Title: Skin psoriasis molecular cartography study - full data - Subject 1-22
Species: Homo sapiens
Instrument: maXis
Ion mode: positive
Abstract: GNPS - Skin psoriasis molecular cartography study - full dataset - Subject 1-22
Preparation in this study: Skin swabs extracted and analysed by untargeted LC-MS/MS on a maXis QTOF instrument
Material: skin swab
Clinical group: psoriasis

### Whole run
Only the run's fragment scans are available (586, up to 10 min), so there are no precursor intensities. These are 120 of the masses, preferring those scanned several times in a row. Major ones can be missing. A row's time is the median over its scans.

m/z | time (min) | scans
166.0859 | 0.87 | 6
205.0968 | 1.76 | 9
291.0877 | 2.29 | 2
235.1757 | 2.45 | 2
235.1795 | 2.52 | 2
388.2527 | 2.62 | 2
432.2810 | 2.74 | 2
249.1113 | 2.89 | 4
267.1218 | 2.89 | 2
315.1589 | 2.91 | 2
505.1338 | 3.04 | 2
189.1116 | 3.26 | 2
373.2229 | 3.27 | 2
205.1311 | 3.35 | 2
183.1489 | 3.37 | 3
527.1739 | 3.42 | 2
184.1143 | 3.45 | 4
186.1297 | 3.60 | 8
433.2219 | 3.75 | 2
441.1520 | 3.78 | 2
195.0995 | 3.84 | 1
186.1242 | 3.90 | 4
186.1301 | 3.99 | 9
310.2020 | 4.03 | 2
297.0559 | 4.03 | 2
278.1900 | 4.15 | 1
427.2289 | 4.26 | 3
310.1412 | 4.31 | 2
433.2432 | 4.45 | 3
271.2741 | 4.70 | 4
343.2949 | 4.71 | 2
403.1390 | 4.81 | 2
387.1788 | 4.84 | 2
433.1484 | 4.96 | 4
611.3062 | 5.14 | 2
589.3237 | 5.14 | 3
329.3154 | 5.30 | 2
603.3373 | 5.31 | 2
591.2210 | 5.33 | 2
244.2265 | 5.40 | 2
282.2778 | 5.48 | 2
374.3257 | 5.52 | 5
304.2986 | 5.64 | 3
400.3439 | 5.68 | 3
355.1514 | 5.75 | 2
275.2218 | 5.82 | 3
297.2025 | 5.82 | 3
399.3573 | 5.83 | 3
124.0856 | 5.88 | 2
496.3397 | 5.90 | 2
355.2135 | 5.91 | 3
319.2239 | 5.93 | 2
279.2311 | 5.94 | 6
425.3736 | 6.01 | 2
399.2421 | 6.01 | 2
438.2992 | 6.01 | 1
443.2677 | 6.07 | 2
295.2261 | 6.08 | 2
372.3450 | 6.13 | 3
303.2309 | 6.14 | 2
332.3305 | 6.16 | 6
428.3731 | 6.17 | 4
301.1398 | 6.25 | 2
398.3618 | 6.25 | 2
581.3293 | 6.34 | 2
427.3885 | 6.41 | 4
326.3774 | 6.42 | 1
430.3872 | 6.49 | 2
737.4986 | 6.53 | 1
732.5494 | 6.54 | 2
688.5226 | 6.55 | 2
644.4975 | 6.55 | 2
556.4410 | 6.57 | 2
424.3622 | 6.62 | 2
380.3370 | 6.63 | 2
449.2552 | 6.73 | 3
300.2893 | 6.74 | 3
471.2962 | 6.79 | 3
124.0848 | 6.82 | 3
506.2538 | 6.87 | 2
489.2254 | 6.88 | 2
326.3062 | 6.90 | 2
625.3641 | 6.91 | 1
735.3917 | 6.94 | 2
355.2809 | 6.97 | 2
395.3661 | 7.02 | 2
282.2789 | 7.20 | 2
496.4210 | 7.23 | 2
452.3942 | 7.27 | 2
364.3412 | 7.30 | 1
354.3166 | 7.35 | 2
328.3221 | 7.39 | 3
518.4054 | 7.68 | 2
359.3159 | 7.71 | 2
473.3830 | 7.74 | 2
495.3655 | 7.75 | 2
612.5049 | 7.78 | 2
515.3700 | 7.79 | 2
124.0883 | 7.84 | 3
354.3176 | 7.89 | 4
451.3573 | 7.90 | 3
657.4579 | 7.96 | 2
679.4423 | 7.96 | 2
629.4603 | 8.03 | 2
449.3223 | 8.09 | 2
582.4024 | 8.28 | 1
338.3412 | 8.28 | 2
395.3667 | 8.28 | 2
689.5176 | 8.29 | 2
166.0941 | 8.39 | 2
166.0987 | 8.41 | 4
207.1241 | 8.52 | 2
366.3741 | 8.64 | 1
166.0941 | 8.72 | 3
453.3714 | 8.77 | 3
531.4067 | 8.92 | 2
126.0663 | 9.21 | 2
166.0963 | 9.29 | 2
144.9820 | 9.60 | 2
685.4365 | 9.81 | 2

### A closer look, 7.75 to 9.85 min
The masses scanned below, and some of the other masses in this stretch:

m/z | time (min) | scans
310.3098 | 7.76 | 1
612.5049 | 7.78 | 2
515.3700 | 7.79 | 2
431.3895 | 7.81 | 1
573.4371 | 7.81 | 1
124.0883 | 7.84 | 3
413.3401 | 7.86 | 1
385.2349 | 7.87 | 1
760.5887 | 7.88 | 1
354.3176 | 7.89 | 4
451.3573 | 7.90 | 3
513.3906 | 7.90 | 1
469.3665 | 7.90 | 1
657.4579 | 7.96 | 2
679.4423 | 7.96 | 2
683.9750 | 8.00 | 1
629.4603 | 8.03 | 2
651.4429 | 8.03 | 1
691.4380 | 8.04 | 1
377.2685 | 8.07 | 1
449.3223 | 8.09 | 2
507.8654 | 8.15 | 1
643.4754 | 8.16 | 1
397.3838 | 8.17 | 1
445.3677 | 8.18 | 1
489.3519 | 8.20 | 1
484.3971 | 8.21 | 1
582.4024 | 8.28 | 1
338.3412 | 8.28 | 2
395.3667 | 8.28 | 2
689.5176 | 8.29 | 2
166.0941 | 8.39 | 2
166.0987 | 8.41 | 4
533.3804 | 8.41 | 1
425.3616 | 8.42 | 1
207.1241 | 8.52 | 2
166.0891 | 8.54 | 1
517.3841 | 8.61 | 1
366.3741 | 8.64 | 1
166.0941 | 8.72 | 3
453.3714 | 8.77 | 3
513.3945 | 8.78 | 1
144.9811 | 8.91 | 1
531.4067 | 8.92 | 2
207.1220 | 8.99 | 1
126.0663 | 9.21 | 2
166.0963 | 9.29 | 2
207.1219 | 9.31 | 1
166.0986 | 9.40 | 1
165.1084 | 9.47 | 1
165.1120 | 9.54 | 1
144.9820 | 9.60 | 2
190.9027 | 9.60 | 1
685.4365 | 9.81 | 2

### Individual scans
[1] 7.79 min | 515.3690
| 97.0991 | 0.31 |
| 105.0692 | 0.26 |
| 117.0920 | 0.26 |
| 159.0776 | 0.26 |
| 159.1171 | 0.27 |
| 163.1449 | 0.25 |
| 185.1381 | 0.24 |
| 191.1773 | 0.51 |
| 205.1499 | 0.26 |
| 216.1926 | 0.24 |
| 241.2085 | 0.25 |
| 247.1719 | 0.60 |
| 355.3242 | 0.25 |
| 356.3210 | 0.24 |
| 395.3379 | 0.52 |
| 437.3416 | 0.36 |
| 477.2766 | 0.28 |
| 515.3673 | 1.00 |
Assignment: Small ions: 159.1171 C12H15+, 117.0920 C6H13O2+.

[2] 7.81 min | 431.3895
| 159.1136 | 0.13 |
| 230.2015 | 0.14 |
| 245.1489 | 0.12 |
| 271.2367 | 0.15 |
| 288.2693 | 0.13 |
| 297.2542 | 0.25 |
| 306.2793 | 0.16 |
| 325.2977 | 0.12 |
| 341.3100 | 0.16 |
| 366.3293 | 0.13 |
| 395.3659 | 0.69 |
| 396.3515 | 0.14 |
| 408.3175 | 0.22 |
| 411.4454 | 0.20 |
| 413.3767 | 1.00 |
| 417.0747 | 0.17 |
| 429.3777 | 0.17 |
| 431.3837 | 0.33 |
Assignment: Ion formula probably C29H51O2+. Much of the strong signal is not assigned to this ion.

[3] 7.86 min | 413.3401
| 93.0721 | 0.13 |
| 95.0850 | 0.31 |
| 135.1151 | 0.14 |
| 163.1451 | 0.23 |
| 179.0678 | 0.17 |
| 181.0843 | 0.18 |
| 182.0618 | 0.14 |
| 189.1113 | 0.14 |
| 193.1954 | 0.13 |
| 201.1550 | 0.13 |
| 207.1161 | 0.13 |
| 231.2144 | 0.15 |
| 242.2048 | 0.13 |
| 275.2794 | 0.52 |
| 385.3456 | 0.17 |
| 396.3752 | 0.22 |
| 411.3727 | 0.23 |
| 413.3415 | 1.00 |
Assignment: Ion formula probably C28H45O2+. A better scan would help confirm this. Much of the strong signal is not assigned to this ion.

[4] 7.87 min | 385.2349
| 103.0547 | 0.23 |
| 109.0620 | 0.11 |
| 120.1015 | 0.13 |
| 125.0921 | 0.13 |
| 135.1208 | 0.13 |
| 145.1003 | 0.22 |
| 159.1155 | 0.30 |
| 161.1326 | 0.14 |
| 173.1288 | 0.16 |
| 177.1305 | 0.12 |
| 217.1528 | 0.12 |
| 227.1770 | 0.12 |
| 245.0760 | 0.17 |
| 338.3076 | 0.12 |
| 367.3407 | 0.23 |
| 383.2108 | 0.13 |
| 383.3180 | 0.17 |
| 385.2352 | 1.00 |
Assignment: Ion formula probably C22H34NaO4+.

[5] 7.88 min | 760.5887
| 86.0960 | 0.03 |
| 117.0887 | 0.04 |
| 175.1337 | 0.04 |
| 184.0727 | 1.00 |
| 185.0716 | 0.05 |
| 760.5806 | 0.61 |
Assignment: phosphatidylcholine; PC 34:1; C42H82NO8P; [M+H]+.
Annotated peaks:
  184.0727 C5H15NO4P+
  760.5806 precursor

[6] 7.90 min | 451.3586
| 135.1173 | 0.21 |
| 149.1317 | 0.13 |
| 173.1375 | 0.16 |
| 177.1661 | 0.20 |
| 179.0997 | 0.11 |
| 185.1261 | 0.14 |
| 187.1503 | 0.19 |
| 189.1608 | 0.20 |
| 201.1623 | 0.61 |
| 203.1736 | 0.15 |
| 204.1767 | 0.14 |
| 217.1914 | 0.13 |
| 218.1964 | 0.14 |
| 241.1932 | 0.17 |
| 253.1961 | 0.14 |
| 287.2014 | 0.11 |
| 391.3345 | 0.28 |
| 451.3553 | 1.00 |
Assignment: Ion formula probably C31H47O2+.

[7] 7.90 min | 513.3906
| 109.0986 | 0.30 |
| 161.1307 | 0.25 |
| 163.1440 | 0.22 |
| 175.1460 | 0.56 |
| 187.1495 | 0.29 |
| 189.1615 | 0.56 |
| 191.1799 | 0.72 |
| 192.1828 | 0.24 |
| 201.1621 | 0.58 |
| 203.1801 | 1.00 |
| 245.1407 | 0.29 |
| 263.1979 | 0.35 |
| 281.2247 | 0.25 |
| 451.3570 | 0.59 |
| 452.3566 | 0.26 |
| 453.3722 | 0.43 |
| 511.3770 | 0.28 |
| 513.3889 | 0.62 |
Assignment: Ion formula probably C33H53O4+.

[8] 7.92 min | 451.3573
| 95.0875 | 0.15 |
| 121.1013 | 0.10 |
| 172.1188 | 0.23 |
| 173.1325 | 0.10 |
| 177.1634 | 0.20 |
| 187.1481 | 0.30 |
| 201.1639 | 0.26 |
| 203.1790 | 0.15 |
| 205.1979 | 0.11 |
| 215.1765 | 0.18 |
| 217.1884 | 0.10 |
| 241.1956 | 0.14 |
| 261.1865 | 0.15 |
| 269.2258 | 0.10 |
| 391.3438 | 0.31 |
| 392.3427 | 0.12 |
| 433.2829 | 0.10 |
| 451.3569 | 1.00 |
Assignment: The ion is C31H47O2+.

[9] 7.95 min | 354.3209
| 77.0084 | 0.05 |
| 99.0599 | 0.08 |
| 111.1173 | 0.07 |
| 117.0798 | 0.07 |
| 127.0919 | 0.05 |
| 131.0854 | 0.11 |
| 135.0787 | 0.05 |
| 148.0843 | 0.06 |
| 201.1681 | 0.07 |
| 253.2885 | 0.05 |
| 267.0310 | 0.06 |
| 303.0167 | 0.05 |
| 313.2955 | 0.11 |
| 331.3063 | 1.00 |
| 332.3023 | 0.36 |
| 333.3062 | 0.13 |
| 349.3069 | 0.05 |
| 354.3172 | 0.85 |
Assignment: Small ions: 131.0854 C10H11+, 111.1173 C8H15+.

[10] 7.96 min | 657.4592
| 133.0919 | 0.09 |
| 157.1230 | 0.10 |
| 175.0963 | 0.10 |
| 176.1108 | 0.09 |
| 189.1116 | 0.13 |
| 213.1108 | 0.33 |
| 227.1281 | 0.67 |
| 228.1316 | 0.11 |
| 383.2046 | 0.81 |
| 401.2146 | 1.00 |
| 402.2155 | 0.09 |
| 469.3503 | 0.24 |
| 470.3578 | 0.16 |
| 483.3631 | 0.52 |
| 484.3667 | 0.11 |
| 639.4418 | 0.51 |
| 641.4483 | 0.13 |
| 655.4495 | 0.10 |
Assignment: Ion formula probably C36H65O10+.
Annotated peaks:
  157.1230 C9H17O2+
  175.0963 C8H15O4+
  189.1116 C9H17O4+
  213.1108 C11H17O4+
  227.1281 C12H19O4+
  383.2046 C20H31O7+
  401.2146 C20H33O8+
  469.3503 C27H49O6+
  639.4418 C36H63O9+ (loss of H2O)

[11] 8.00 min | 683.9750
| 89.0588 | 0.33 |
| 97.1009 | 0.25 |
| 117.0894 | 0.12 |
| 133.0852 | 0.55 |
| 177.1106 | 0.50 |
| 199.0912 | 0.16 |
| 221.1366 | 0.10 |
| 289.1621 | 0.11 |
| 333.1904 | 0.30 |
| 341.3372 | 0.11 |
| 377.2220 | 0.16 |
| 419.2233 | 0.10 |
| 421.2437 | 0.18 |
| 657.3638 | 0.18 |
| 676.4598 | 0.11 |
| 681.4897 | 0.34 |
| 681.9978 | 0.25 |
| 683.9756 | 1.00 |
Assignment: Small ions: 97.1009 C7H13+, 89.0588 C4H9O2+.

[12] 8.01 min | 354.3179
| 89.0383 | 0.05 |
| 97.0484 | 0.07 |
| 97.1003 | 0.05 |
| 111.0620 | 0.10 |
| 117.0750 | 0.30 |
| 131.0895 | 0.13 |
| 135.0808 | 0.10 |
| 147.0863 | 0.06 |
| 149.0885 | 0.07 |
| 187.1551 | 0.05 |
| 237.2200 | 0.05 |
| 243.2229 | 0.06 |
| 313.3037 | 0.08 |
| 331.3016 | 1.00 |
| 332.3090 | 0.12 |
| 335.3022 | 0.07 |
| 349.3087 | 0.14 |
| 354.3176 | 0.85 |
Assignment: Small ions: 97.1003 C7H13+, 89.0383 C7H5+.

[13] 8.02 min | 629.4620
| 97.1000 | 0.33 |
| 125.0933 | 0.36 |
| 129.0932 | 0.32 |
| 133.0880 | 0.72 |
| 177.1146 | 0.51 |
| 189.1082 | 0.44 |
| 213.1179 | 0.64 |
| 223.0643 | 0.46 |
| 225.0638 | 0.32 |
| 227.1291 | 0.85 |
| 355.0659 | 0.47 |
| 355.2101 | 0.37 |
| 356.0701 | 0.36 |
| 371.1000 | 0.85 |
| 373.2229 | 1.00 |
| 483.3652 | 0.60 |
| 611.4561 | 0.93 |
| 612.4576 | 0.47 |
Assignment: Ion formula probably C35H65O9+. A better scan would help confirm this. Much of the strong signal is not assigned to this ion.

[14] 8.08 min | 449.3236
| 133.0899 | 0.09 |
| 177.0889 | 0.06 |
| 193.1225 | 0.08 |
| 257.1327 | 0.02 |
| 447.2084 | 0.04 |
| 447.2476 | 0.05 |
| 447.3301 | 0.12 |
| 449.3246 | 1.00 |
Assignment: Ion formula probably C25H46NaO5+. This ion alone may not settle the call.

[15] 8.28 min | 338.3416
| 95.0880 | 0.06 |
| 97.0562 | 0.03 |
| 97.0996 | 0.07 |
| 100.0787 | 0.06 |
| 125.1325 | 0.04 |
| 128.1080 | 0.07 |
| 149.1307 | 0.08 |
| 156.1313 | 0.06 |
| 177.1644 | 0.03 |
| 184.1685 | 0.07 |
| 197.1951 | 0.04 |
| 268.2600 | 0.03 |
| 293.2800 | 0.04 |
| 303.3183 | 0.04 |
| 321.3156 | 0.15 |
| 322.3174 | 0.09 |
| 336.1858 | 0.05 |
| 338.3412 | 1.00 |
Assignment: Likely the lipid FA 22:1 amide (C22H43NO, [M+H]+).

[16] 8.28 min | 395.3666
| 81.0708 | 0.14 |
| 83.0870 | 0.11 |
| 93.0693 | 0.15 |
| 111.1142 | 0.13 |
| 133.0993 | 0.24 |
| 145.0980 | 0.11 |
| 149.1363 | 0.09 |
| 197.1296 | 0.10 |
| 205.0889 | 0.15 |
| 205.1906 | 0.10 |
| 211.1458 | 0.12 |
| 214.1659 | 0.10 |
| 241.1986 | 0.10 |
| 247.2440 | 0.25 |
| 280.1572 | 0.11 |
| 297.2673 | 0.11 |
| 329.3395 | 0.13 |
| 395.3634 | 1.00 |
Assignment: Ion formula probably C29H47+.

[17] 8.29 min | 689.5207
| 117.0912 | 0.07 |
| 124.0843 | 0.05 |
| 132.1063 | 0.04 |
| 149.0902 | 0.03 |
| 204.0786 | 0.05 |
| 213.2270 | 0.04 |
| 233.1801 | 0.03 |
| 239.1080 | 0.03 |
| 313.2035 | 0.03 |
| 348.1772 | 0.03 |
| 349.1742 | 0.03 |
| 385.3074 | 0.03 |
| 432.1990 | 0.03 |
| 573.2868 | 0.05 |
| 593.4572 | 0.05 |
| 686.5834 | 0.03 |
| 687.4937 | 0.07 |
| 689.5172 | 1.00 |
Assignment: Ion formula probably C36H74NaO10+. This ion alone may not settle the call.

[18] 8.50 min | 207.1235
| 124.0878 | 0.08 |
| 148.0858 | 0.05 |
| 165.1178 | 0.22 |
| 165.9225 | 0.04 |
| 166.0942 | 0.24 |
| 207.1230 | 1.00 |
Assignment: The ion is C10H15N4O+. A better scan would help confirm this.

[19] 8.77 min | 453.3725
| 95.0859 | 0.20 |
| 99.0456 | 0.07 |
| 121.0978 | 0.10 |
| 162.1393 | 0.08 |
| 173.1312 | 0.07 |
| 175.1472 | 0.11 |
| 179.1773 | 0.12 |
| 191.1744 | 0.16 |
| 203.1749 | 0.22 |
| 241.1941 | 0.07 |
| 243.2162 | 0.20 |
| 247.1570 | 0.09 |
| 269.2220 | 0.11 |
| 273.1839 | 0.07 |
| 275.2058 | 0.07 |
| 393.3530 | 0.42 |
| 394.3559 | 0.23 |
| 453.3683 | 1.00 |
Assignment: The ion is C31H49O2+. May be an in-source fragment.

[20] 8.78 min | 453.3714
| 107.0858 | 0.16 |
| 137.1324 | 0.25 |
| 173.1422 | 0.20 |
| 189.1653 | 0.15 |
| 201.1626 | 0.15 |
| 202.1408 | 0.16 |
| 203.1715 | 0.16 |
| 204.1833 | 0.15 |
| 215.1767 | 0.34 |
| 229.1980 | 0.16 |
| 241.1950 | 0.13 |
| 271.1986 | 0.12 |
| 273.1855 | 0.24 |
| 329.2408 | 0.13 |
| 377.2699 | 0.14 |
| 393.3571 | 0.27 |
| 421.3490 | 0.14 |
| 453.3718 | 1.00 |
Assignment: The ion is C31H49O2+. A better scan would help confirm this. Much of the strong signal is not assigned to this ion.

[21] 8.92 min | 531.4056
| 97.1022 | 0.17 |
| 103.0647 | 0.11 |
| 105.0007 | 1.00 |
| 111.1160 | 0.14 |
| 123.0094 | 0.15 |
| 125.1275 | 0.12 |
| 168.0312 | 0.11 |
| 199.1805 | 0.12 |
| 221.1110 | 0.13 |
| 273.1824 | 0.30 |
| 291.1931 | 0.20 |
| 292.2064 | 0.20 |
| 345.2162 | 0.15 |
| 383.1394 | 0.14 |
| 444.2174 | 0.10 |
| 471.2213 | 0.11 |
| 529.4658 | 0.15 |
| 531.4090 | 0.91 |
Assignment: [M+H]+ of C30H58O5S; probably CCCCCCCCCCCCOC(=O)CCSCCC(=O)OCCCCCCC(O)CCCCC or a near isomer.

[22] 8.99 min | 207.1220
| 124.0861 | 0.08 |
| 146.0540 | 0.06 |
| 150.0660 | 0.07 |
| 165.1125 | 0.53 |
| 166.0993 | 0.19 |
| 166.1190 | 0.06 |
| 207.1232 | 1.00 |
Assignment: The ion is C10H15N4O+.
Annotated peaks:
  124.0861 C6H10N3+ (loss of C4H5NO)
  150.0660 C7H8N3O+ (loss of C3H7N)
  165.1125 C8H13N4+ (loss of C2H2O)
  207.1232 precursor

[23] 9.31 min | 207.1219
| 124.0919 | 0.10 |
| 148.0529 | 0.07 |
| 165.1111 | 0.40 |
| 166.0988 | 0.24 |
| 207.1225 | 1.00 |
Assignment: Ion formula probably C8H16N4NaO+. This ion alone may not settle the call.

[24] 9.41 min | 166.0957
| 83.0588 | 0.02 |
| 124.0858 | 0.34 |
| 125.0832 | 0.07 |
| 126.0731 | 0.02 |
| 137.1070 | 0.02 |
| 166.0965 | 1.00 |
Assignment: Ion C8H12N3O+, likely [M+H]+ of C8H11N3O; structure open.
Annotated peaks:
  124.0858 C6H10N3+ (loss of C2H2O)
  166.0965 precursor

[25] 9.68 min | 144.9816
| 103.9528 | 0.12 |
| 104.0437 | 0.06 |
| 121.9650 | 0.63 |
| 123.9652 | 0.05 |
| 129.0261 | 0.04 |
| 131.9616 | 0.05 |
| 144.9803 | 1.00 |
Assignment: Likely inorganic or metal-containing ion.

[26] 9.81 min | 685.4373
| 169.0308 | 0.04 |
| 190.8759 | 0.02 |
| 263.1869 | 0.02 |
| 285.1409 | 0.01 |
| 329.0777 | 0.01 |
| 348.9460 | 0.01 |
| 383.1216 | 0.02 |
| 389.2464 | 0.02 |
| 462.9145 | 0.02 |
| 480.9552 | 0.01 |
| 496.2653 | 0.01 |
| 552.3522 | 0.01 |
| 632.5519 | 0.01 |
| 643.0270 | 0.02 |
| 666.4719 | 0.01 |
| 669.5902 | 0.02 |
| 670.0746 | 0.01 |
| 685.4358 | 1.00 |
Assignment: The ion is C42H63NaO4P+. This ion alone may not settle the call.

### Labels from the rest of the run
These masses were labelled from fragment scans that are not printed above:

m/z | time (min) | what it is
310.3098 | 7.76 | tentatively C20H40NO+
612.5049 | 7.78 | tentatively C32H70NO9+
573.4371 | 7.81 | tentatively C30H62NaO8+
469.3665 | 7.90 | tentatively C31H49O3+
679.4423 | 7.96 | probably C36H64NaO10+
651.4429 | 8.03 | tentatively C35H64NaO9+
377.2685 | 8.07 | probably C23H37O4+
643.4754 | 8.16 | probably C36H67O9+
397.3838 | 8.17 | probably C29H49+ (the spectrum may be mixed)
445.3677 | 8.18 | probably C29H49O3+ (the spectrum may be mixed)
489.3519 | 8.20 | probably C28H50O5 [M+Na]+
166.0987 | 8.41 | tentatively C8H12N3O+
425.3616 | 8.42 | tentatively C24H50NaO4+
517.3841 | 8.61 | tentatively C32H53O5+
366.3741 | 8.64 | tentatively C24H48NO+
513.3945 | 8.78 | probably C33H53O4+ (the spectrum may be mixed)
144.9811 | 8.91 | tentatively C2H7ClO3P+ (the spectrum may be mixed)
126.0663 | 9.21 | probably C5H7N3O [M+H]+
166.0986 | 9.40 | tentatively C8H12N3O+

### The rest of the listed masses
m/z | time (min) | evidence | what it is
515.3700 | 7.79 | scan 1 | unknown
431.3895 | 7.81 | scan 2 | tentatively C29H51O2+ (the spectrum may be mixed)
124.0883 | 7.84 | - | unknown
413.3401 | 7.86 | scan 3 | tentatively C28H45O2+ (the spectrum may be mixed)
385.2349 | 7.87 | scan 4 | tentatively C22H34NaO4+
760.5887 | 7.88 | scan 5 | PC 34:1, C42H82NO8P [M+H]+
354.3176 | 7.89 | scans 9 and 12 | unknown
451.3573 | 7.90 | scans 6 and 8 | tentatively C31H47O2+
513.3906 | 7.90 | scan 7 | tentatively C33H53O4+
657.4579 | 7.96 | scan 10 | tentatively C36H65O10+
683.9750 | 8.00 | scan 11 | unknown
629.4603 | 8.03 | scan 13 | tentatively C35H65O9+ (the spectrum may be mixed)
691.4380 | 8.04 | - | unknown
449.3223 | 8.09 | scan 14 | tentatively C25H46NaO5+
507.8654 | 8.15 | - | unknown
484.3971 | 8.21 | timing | probably [M+NH4]+ of the molecule that gives 489.3519 (C28H50O5)
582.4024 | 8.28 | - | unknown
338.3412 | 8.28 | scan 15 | likely FA 22:1 amide, C22H43NO [M+H]+, usually a lab contaminant
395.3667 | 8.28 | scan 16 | tentatively C29H47+
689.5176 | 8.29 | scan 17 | tentatively C36H74NaO10+
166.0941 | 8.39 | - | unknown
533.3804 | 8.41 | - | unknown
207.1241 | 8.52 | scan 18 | probably C10H15N4O+
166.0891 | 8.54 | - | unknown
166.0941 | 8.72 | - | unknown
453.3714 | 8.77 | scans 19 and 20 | probably C31H49O2+
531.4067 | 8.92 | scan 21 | likely CCCCCCCCCCCCOC(=O)CCSCCC(=O)OCCCCCCC(O)CCCCC or an isomer, C30H58O5S [M+H]+, usually a lab contaminant
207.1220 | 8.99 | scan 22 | C10H15N4O+
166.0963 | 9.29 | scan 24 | probably C8H11N3O [M+H]+
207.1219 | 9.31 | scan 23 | tentatively C8H16N4NaO+
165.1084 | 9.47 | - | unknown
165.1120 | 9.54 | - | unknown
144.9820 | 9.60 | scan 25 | probably an inorganic or metal-containing ion
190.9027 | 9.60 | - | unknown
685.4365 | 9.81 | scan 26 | probably C42H63NaO4P+

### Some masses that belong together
- At 8.20 min, 2 masses probably come from one molecule, C28H50O5: 489.3519 [M+Na]+ and 484.3971 [M+NH4]+.